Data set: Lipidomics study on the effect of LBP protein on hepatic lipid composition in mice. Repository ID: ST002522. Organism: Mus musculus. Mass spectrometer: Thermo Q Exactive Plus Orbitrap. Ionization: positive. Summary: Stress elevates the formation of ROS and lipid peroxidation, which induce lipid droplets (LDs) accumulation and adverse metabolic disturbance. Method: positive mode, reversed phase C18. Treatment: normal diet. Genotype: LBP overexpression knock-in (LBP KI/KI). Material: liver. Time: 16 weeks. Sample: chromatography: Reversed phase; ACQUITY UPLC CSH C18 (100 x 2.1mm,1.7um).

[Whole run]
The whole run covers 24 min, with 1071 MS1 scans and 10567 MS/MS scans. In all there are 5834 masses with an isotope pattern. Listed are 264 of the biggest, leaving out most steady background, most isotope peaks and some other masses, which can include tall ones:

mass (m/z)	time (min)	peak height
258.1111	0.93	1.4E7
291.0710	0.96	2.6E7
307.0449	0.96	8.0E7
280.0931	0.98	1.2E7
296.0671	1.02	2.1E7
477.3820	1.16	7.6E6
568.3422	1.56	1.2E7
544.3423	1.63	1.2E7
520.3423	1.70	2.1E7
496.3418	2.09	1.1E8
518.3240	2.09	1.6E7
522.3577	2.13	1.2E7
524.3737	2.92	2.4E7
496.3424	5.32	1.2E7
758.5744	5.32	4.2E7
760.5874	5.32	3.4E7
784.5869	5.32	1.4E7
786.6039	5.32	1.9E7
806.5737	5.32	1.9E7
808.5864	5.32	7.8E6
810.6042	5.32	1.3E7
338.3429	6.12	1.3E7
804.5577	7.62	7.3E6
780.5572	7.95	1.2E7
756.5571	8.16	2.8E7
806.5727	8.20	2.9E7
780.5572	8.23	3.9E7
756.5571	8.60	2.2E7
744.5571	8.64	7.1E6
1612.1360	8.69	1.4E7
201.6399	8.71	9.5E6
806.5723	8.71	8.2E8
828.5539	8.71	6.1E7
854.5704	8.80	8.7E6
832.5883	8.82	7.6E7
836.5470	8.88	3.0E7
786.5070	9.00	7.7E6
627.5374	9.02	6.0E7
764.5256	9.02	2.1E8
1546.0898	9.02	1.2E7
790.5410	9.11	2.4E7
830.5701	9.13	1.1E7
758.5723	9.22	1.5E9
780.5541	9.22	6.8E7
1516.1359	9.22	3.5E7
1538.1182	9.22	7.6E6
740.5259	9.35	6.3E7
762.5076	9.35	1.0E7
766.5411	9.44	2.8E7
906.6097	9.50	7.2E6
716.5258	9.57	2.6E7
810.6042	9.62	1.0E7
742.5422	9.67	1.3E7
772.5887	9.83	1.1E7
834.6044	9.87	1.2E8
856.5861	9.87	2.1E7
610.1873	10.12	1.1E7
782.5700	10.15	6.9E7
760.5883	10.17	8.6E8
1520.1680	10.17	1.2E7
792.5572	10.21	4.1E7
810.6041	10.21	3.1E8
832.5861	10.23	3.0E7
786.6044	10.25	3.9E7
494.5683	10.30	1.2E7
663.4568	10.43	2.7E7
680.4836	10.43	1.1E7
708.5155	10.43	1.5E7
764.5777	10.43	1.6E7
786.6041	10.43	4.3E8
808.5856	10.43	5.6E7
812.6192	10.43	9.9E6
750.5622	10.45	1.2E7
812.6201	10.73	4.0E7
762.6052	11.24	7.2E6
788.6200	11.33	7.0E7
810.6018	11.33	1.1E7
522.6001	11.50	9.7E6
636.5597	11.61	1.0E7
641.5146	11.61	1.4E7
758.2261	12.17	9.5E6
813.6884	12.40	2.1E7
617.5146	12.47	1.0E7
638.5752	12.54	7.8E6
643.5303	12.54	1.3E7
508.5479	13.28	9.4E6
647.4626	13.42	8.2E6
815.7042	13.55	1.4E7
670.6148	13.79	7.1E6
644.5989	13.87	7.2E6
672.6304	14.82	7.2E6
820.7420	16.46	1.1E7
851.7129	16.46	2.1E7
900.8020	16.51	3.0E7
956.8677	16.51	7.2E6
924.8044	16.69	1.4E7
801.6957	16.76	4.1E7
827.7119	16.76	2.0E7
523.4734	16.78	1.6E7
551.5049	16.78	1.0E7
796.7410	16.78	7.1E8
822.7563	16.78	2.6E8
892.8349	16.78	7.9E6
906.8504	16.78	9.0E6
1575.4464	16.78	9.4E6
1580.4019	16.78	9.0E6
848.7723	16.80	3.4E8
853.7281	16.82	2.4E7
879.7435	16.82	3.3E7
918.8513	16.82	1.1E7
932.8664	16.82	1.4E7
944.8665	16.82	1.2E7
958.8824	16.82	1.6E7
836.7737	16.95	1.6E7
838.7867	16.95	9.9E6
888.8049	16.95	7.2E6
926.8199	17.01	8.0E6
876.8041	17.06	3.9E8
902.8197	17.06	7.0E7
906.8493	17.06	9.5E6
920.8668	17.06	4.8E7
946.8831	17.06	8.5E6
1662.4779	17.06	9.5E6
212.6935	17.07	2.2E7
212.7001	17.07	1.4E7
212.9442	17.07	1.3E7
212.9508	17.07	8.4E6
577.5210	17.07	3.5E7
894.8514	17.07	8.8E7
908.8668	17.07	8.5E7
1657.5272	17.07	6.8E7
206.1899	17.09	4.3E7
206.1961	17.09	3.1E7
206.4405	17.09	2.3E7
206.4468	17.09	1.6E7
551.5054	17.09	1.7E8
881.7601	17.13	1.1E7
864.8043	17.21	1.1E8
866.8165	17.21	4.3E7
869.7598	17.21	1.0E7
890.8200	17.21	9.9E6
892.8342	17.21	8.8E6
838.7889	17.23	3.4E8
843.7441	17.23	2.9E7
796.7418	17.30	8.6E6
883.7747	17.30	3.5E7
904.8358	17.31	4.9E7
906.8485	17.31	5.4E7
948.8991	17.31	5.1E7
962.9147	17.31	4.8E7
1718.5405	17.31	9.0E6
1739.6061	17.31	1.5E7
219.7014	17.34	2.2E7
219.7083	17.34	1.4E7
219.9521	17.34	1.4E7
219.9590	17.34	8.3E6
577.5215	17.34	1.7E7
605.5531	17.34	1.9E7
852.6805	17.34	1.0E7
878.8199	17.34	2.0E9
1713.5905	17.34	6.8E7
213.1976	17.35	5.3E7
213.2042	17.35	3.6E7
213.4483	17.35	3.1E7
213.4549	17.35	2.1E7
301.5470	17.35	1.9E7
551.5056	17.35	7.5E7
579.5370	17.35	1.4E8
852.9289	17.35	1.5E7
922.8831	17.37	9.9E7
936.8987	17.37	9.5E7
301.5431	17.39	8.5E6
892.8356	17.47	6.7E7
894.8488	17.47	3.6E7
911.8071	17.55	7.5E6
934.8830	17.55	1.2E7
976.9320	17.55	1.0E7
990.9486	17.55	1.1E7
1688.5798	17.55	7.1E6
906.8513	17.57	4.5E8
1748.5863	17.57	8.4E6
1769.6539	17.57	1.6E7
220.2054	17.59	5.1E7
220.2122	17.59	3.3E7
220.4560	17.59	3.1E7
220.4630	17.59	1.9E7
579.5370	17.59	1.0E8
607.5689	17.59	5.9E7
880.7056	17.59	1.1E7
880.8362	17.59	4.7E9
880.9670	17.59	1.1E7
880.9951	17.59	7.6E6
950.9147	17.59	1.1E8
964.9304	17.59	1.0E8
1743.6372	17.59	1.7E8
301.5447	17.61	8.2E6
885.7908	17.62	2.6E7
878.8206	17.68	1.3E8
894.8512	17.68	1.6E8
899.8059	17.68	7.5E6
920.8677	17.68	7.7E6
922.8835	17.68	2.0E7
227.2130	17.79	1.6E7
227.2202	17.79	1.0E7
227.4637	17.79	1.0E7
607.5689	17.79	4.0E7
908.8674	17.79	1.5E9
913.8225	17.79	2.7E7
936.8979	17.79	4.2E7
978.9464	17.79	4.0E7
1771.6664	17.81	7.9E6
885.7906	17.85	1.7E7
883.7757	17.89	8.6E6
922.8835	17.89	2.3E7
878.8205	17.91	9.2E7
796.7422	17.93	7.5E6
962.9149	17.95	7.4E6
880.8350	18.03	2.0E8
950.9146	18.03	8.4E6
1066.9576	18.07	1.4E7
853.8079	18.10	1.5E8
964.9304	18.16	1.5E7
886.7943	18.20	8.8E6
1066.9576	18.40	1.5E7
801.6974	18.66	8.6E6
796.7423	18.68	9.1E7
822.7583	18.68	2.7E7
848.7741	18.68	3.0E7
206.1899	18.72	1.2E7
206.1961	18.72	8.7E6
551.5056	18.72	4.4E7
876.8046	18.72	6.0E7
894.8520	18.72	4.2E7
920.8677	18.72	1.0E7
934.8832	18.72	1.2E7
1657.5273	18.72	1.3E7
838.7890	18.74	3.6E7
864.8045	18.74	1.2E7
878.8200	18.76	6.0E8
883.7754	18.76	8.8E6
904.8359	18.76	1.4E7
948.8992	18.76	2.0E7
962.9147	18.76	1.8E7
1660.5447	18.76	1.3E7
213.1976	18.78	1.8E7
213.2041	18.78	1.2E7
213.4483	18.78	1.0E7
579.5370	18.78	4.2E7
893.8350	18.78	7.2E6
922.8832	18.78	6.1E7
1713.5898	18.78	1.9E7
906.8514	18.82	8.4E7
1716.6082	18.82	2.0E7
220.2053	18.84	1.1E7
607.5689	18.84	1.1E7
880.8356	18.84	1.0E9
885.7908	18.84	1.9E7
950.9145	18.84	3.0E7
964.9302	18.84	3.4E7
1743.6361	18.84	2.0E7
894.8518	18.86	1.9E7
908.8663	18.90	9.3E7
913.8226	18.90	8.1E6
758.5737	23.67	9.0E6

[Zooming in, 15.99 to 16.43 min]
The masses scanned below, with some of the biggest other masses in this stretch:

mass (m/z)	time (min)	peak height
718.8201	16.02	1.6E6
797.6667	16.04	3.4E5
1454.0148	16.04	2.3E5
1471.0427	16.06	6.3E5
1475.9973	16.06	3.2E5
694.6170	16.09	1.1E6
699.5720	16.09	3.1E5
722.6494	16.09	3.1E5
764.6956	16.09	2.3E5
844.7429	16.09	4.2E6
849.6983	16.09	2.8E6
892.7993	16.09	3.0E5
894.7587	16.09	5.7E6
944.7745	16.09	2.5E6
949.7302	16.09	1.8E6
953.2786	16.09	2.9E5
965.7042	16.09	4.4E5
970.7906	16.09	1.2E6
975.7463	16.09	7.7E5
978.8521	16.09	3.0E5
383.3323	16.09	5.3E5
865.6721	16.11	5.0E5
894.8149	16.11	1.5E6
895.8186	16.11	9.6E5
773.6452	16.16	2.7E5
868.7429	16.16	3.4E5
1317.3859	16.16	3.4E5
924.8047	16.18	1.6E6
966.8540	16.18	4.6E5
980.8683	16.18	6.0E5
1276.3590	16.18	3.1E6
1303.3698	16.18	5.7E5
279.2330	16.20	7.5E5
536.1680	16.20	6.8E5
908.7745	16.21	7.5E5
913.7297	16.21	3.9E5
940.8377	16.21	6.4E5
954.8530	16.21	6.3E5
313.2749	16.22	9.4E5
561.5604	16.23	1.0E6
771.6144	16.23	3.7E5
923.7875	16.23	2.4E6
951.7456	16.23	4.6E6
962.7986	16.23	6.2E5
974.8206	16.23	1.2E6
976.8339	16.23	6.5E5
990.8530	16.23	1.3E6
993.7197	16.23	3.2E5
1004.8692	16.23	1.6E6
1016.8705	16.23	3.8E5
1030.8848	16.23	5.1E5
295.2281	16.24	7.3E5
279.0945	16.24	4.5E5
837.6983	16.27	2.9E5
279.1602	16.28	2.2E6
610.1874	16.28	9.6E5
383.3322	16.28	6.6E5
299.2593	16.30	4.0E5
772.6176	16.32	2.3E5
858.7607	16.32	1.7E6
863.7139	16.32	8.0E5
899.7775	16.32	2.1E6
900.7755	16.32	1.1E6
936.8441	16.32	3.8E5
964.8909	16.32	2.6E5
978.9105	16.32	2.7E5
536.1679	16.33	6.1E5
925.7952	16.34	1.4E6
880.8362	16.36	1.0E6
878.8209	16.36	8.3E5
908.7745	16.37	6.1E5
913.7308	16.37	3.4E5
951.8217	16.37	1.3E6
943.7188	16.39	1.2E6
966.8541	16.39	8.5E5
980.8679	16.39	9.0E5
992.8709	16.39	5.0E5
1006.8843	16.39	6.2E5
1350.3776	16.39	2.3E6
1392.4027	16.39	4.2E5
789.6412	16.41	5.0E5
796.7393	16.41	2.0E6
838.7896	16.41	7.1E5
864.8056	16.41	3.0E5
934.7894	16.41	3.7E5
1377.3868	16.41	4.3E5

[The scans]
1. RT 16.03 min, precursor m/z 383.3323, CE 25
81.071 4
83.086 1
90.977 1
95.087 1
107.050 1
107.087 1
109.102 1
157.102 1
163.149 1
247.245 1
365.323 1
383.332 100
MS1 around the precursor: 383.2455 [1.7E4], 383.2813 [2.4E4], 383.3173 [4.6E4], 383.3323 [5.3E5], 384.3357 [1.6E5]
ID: The ion is C27H43O+. Class: Steroids and steroid derivatives.
Fragment ions: 81.071 C6H9+ | 83.086 C6H11+ | 95.087 C7H11+ | 107.050 C7H7O+ | 107.087 C8H11+ | 109.102 C8H13+ | 157.102 C12H13+ | 163.149 C12H19+ | 247.245 C18H31+ | 365.323 C27H41+ loss of H2O | 383.332 precursor

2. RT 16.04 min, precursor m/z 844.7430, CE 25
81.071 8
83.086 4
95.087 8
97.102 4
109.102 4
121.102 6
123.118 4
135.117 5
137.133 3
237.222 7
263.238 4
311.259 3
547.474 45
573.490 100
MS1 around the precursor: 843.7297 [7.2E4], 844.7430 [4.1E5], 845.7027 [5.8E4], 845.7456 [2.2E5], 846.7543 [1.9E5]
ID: [M+NH4]+ of TG 50:4, C53H94O6 (rule-based lipid annotation). Sum composition; the individual chains are not resolved.
Fragment ions: 81.071 C6H9+ | 95.087 C7H11+ | 109.102 C8H13+ | 121.102 C9H13+ | 123.118 C9H15+ | 135.117 C10H15+ | 237.222 C16H29O+

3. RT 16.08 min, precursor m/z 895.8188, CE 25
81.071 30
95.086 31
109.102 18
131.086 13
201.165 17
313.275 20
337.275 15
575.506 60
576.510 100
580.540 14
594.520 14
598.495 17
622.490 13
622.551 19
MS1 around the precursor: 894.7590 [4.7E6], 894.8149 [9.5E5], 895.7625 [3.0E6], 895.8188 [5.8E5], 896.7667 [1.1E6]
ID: Small ions: 131.086 C10H11+, 109.102 C8H13+, 95.086 C7H11+, 81.071 C6H9+. The spectrum may be mixed.

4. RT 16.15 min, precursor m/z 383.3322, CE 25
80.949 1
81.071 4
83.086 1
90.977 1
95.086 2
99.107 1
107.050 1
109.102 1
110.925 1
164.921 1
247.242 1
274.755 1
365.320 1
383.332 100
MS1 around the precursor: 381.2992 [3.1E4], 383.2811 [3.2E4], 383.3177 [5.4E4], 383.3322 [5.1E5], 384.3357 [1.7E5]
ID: The ion is C27H43O+. Class: Steroids and steroid derivatives.
Ranked candidates: 3,5-cholestadien-7-one, CC(C)CCCC(C)C1CCC2C3C(=O)C=C4C=CCCC4(C)C3CCC12C as [M+H]+: 0.20 | CC(C)CCCC(C)C1CCC2C3=CC=C4CC(=O)CCC4(C)C3CCC21C as [M+H]+: 0.12 | 7-Oxocholesterol, CC(C)CCCC(C)C1CCC2C3C(=O)C=C4CC(O)CCC4(C)C3CCC12C as [M+H-H2O]+: 0.06 | CC(C)CCCC(C)C1CCC2C3C(C=O)=C4C=CCCC4(C)C3CCC12C as [M+H]+: 0.05 | CC(C)CCCC(C)C1CCC2C3CC(=O)C4=CC=CCC4(C)C3CCC12C as [M+H]+: 0.03 | not listed: 0.54
Fragment ions: 81.071 C6H9+ | 83.086 C6H11+ | 95.086 C7H11+ | 107.050 C7H7O+ | 109.102 C8H13+ | 383.332 precursor

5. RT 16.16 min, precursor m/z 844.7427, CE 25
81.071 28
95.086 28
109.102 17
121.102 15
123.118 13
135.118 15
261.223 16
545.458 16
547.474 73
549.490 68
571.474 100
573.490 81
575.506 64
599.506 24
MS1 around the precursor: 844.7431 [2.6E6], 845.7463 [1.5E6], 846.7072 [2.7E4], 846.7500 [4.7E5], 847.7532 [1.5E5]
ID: [M+NH4]+ of TG 50:4, C53H94O6 (rule-based lipid annotation). Sum composition; the individual chains are not resolved.
Fragment ions: 81.071 C6H9+ | 95.086 C7H11+ | 109.102 C8H13+ | 121.102 C9H13+ | 123.118 C9H15+ | 135.118 C10H15+ | 261.223 C18H29O+ | 599.506 C39H67O4+

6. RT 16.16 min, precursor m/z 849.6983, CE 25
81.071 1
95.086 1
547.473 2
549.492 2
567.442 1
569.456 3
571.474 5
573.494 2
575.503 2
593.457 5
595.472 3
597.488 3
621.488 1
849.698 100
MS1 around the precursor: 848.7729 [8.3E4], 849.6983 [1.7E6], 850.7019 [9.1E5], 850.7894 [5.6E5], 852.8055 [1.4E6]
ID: Elutes with scan 2, and the two masses fit one molecule, C53H94O6, as [M+NH4]+ there and [M+Na]+ here. So this ion is probably C53H94NaO6+.
Fragment ions: 81.071 C6H9+ | 95.086 C7H11+ | 547.473 C33H64NaO4+ | 549.492 C35H65O4+ | 567.442 C35H60NaO4+ | 571.474 C35H64NaO4+ | 573.494 C37H65O4+ | 597.488 C37H66NaO4+ | 621.488 C39H66NaO4+ | 849.698 precursor

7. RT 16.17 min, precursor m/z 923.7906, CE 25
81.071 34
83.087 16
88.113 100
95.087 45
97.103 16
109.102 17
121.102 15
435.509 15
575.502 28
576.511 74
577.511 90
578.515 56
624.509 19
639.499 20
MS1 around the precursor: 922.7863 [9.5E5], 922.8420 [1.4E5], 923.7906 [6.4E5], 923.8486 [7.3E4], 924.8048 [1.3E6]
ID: The ion is C59H104NO6+. Class: Glycerolipids. The selected precursor is its M+1 isotope peak.

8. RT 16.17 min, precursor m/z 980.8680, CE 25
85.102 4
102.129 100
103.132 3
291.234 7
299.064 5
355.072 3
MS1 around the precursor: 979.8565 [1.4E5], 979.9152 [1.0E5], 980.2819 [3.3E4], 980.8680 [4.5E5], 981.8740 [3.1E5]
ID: Tentative composition C63H114NO6+.
Fragment ions: 291.234 C19H31O2+

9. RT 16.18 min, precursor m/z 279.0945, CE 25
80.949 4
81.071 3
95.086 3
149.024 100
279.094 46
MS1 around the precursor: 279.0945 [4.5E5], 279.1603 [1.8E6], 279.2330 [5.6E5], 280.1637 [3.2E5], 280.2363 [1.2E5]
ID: The ion is C18H16OP+. Much of the strong signal is not assigned to this ion. The spectrum may be mixed.

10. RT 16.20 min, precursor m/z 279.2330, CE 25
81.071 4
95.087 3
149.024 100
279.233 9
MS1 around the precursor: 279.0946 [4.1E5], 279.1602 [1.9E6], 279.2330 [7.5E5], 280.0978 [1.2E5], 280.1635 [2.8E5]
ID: The ion is C18H31O2+. This scan alone may not settle the call. Much of the strong signal is not assigned to this ion. The spectrum may be mixed.

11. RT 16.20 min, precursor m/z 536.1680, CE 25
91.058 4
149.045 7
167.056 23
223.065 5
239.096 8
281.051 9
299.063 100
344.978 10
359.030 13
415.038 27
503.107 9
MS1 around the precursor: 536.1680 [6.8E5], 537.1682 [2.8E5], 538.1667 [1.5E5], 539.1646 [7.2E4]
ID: Likely siloxane background ion.

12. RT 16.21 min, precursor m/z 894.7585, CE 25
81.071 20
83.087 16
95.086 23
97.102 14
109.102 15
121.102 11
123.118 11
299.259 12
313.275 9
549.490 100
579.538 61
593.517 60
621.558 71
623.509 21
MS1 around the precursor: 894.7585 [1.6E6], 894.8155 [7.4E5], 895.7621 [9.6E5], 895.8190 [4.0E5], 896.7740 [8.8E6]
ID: Tentative composition C57H100NO6+.
Fragment ions: 81.071 C6H9+ | 83.087 C6H11+ | 95.086 C7H11+ | 97.102 C7H13+ | 109.102 C8H13+ | 121.102 C9H13+ | 123.118 C9H15+ | 549.490 C35H65O4+ | 579.538 C37H71O4+ | 593.517 C37H69O5+ | 623.509 C41H67O4+

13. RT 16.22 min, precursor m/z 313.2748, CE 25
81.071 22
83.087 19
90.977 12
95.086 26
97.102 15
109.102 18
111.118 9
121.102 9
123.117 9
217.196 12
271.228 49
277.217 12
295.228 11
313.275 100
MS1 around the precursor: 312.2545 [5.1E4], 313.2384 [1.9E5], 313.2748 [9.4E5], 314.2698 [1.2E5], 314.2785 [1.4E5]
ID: The ion is C19H37O3+.
Fragment ions: 81.071 C6H9+ | 83.087 C6H11+ | 95.086 C7H11+ | 97.102 C7H13+ | 109.102 C8H13+ | 111.118 C8H15+ | 121.102 C9H13+ | 123.117 C9H15+ | 217.196 C16H25+ | 313.275 precursor

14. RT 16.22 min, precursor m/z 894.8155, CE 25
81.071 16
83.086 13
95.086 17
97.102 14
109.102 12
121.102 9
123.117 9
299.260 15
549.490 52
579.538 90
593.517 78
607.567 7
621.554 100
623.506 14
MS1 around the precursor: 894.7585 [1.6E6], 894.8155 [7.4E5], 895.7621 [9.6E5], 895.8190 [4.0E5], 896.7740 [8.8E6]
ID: The ion is C55H108NO7+. Class: Glycerolipids. The spectrum may be mixed.
Fragment ions: 81.071 C6H9+ | 83.086 C6H11+ | 95.086 C7H11+ | 97.102 C7H13+ | 109.102 C8H13+ | 121.102 C9H13+ | 123.117 C9H15+ | 299.260 C18H35O3+ | 579.538 C37H71O4+ | 593.517 C37H69O5+

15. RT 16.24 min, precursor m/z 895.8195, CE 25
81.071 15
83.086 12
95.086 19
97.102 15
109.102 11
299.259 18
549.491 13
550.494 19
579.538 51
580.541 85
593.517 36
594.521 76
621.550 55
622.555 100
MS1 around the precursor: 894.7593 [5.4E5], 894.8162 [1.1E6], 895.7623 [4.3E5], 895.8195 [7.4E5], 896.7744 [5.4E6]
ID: The ion is C55H108NO7+. The selected precursor is its M+1 isotope peak.

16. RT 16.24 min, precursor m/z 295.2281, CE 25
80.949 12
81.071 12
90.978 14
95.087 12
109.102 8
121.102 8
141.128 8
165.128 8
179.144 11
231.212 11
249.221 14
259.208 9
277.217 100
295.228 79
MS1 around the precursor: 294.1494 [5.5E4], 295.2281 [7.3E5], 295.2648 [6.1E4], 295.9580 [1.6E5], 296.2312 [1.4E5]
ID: The ion is C18H31O3+.

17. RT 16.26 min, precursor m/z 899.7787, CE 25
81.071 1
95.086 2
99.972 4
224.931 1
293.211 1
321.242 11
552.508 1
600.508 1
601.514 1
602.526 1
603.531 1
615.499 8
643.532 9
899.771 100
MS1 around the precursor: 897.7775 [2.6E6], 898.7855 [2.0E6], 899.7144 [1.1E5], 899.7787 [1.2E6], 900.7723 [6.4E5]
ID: Small ions: 95.086 C7H11+, 81.071 C6H9+.

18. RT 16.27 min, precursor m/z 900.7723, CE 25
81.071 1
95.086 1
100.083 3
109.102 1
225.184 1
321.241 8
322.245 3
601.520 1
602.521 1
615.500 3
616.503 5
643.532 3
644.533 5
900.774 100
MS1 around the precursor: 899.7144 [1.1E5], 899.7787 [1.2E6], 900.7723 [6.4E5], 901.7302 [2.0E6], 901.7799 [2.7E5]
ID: Small ions: 109.102 C8H13+, 95.086 C7H11+, 81.071 C6H9+.

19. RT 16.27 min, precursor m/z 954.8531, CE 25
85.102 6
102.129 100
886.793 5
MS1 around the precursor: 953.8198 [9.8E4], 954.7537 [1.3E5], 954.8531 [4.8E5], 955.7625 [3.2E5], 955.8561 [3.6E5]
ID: Tentative composition C61H112NO6+.
Fragment ions: 85.102 C6H13+ | 886.793 C56H104NO6+ loss of C5H8

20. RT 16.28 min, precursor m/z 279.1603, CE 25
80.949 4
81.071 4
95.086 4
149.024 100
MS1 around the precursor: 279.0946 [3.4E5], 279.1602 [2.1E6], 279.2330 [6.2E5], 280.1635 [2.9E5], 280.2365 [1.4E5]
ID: The ion is C16H23O4+. Class: Benzene and substituted derivatives.
Fragment ions: 149.024 C8H5O3+

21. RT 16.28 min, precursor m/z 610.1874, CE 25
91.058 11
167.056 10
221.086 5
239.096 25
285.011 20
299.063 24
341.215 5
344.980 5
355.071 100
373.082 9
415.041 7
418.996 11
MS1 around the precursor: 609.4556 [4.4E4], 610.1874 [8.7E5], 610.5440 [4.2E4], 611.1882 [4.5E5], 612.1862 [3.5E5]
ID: Likely siloxane background ion.

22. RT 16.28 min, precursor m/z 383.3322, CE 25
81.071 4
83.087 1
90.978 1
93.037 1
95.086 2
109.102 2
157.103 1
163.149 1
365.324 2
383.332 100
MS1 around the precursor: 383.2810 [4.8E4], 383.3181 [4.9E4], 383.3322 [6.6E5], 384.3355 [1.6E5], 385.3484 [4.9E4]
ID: The ion is C27H43O+.
Fragment ions: 81.071 C6H9+ | 83.087 C6H11+ | 95.086 C7H11+ | 109.102 C8H13+ | 157.103 C12H13+ | 163.149 C12H19+ | 365.324 C27H41+ loss of H2O | 383.332 precursor

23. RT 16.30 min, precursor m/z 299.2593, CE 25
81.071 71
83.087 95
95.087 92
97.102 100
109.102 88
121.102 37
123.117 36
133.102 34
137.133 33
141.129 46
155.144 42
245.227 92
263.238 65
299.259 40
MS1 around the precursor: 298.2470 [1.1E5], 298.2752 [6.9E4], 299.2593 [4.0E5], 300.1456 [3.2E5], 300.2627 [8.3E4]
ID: The ion is C18H35O3+.
Fragment ions: 81.071 C6H9+ | 83.087 C6H11+ | 95.087 C7H11+ | 97.102 C7H13+ | 109.102 C8H13+ | 121.102 C9H13+ | 123.117 C9H15+ | 133.102 C10H13+ | 137.133 C10H17+ | 141.129 C9H17O+ | 155.144 C10H19O+ | 299.259 precursor

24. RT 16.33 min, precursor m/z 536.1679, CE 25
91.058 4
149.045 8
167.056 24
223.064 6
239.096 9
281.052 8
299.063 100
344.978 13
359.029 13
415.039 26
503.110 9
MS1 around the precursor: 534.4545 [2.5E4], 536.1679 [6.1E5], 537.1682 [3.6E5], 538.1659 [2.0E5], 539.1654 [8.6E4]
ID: Likely siloxane background ion.

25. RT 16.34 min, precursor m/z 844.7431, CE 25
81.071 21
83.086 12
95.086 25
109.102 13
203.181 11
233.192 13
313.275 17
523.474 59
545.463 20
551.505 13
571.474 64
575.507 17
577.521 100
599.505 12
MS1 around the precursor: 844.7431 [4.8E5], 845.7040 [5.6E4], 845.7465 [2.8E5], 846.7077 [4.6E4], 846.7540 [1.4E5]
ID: Level 3: TG 50:4 | C53H94O6 | [M+NH4]+.
Fragment ions: 81.071 C6H9+ | 83.086 C6H11+ | 95.086 C7H11+ | 109.102 C8H13+ | 203.181 C15H23+ | 233.192 C16H25O+ | 313.275 C19H37O3+ | 545.463 C35H61O4+ | 575.507 C37H67O4+

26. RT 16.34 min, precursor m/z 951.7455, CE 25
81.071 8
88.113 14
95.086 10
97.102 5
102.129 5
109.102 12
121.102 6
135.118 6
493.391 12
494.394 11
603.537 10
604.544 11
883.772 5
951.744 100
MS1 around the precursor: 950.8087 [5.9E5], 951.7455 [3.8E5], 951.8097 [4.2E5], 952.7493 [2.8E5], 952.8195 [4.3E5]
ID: Tentative composition C61H100NaO6+. Class: Glycerolipids. This scan alone may not settle the call. The spectrum may be mixed.
Fragment ions: 81.071 C6H9+ | 95.086 C7H11+ | 97.102 C7H13+ | 109.102 C8H13+ | 121.102 C9H13+ | 135.118 C10H15+ | 493.391 C28H54NaO5+ | 603.537 C37H72NaO4+ | 951.744 precursor

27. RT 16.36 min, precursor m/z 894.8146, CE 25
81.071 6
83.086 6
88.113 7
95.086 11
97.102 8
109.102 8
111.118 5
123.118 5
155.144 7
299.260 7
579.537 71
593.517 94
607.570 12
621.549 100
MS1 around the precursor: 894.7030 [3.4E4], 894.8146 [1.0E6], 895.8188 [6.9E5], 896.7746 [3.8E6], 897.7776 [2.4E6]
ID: The ion is C55H108NO7+. Class: Glycerolipids.
Fragment ions: 81.071 C6H9+ | 83.086 C6H11+ | 95.086 C7H11+ | 97.102 C7H13+ | 109.102 C8H13+ | 111.118 C8H15+ | 123.118 C9H15+ | 155.144 C10H19O+ | 299.260 C18H35O3+ | 579.537 C37H71O4+ | 593.517 C37H69O5+ | 607.570 C39H75O4+ | 621.549 C39H73O5+

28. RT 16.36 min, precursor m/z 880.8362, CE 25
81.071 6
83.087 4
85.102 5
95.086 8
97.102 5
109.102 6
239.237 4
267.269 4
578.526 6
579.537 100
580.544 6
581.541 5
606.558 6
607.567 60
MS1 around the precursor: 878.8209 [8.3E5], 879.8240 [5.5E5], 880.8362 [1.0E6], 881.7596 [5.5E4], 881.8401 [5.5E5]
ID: [M+NH4]+ of TG 52:0, C55H106O6 (rule-based lipid annotation).
Fragment ions: 81.071 C6H9+ | 85.102 C6H13+ | 95.086 C7H11+ | 97.102 C7H13+ | 109.102 C8H13+

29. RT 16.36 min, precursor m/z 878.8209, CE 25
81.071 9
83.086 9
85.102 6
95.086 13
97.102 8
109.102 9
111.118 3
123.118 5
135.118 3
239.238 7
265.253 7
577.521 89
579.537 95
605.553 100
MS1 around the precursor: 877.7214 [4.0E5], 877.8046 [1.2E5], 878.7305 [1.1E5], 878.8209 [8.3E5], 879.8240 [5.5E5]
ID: Level 3: TG 52:1 | C55H104O6 | [M+NH4]+. Only the total of carbons and double bonds is known.
Fragment ions: 81.071 C6H9+ | 83.086 C6H11+ | 85.102 C6H13+ | 95.086 C7H11+ | 97.102 C7H13+ | 109.102 C8H13+ | 123.118 C9H15+ | 239.238 C16H31O+

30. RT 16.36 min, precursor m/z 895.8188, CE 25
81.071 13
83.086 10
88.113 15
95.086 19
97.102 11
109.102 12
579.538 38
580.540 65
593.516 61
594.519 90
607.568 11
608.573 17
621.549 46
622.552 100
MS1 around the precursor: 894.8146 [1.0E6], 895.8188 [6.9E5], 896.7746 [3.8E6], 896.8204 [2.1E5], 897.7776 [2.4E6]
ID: The ion is C55H108NO7+. The selected precursor is its M+1 isotope peak.

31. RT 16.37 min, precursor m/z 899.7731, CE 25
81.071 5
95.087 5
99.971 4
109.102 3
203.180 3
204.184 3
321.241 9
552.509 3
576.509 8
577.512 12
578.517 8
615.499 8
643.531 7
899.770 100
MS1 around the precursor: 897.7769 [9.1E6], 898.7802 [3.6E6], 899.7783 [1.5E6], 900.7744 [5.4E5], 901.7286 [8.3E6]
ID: Small ions: 109.102 C8H13+, 95.087 C7H11+, 81.071 C6H9+.

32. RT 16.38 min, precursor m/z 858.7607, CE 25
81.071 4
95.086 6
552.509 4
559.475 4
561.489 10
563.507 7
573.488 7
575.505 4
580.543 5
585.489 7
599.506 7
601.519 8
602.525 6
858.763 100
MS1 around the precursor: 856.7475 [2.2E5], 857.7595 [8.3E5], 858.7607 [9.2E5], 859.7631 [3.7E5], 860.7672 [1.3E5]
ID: Level 3: TG 51:4 | C54H96O6 | [M+NH4]+.
Fragment ions: 81.071 C6H9+ | 95.086 C7H11+ | 559.475 C36H63O4+ | 563.507 C36H67O4+ | 858.763 precursor

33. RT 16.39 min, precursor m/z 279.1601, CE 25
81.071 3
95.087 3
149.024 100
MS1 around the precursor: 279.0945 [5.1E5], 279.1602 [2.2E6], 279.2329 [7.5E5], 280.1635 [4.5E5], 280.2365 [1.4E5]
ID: C16H23O4+; most likely C16H22O4 as [M+H]+. No structure assigned.
Fragment ions: 149.024 C8H5O3+

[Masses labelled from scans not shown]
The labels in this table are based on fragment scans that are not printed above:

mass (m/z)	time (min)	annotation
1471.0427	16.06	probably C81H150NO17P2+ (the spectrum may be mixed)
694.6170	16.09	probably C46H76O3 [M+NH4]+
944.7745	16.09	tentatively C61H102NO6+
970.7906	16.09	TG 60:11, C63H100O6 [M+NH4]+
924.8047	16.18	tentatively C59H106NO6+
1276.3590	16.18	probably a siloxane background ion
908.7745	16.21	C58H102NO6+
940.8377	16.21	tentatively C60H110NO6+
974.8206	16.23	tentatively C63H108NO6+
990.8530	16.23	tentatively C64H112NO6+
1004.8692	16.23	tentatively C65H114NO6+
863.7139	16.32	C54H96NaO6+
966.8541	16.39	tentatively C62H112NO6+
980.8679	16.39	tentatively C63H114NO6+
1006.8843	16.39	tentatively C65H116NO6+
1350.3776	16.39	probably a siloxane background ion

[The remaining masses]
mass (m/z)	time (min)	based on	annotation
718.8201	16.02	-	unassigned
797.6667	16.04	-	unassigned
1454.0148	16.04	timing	probably [M+H]+ of the molecule that gives 1471.0427 (C81H146O17P2)
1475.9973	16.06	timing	probably [M+Na]+ of the molecule that gives 1471.0427 (C81H146O17P2)
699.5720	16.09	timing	probably [M+Na]+ of the molecule that gives 694.6170 (C46H76O3)
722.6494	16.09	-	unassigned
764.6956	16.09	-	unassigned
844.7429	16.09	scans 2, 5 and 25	TG 50:4, C53H94O6 [M+NH4]+
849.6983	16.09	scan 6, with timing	probably [M+Na]+ of the molecule that gives 844.7429 (TG 50:4)
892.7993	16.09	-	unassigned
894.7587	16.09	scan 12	tentatively C57H100NO6+
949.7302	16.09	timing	probably [M+Na]+ of the molecule that gives 944.7745 (tentatively C61H98O6)
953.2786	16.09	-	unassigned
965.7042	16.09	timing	probably [M+K]+ of the molecule that gives 944.7745 (tentatively C61H98O6)
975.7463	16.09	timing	probably [M+Na]+ of the molecule that gives 970.7906 (TG 60:11)
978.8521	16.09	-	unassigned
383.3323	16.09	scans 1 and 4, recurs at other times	C27H43O+ (perhaps background, or a peak's tail)
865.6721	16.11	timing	probably [M+K]+ of the molecule that gives 844.7429 (TG 50:4)
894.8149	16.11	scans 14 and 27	C55H108NO7+ (the spectrum may be mixed)
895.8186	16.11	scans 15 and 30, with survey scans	probably an isotope peak of 894.8149
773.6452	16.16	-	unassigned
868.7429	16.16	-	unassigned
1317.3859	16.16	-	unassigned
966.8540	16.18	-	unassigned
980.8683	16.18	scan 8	tentatively C63H114NO6+
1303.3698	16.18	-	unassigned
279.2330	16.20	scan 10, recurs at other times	probably C18H31O2+ (the spectrum may be mixed) (perhaps background, or a peak's tail)
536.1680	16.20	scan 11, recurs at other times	probably a siloxane background ion (perhaps background, or a peak's tail)
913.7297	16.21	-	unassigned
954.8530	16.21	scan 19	tentatively C61H112NO6+
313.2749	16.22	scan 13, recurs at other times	C19H37O3+ (perhaps background, or a peak's tail)
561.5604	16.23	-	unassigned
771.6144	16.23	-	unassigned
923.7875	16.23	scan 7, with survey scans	probably an isotope peak of 920.7740
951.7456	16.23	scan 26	tentatively C61H100NaO6+ (the spectrum may be mixed)
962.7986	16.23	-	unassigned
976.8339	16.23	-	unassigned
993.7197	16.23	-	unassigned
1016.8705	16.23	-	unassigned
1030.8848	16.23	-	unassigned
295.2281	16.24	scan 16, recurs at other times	probably C18H31O3+ (perhaps background, or a peak's tail)
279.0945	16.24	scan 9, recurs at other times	probably C18H16OP+ (the spectrum may be mixed) (perhaps background, or a peak's tail)
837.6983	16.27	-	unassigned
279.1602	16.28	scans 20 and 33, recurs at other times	probably C16H22O4 [M+H]+ (perhaps background, or a peak's tail)
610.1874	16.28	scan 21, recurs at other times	probably a siloxane background ion (perhaps background, or a peak's tail)
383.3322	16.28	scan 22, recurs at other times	C27H43O+ (perhaps background, or a peak's tail)
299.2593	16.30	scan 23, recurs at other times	C18H35O3+ (perhaps background, or a peak's tail)
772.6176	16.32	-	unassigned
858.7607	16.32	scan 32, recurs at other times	TG 51:4, C54H96O6 [M+NH4]+ (perhaps background, or a peak's tail)
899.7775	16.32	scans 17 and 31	unassigned
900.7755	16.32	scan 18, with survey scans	probably an isotope peak of 899.7775
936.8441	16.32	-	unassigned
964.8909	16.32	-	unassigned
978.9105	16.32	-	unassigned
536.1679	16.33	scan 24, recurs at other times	probably a siloxane background ion (perhaps background, or a peak's tail)
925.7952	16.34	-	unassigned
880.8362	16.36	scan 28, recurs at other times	TG 52:0, C55H106O6 [M+NH4]+ (perhaps background, or a peak's tail)
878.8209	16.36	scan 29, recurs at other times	TG 52:1, C55H104O6 [M+NH4]+ (perhaps background, or a peak's tail)
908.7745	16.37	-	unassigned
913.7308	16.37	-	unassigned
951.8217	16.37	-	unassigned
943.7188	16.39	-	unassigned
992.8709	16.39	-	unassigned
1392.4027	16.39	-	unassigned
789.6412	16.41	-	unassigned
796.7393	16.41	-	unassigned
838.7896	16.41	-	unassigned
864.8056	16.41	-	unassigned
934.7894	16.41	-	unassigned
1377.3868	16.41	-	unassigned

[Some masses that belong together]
- At 16.06 min, 3 masses probably come from one molecule, C81H146O17P2: 1471.0427 [M+NH4]+, 1454.0148 [M+H]+ and 1475.9973 [M+Na]+.
- At 16.09 min, 3 masses probably come from one molecule, TG 50:4 (C53H94O6): 844.7429 [M+NH4]+, 849.6983 [M+Na]+ and 865.6721 [M+K]+.
- At 16.09 min, 2 masses probably come from one molecule, TG 60:11 (C63H100O6): 970.7906 [M+NH4]+ and 975.7463 [M+Na]+.
- At 16.09 min, 2 masses probably come from one molecule, C46H76O3: 694.6170 [M+NH4]+ and 699.5720 [M+Na]+.
- At 16.09 min, 3 masses probably come from one molecule, C61H98O6: 944.7745 [M+NH4]+, 949.7302 [M+Na]+ and 965.7042 [M+K]+.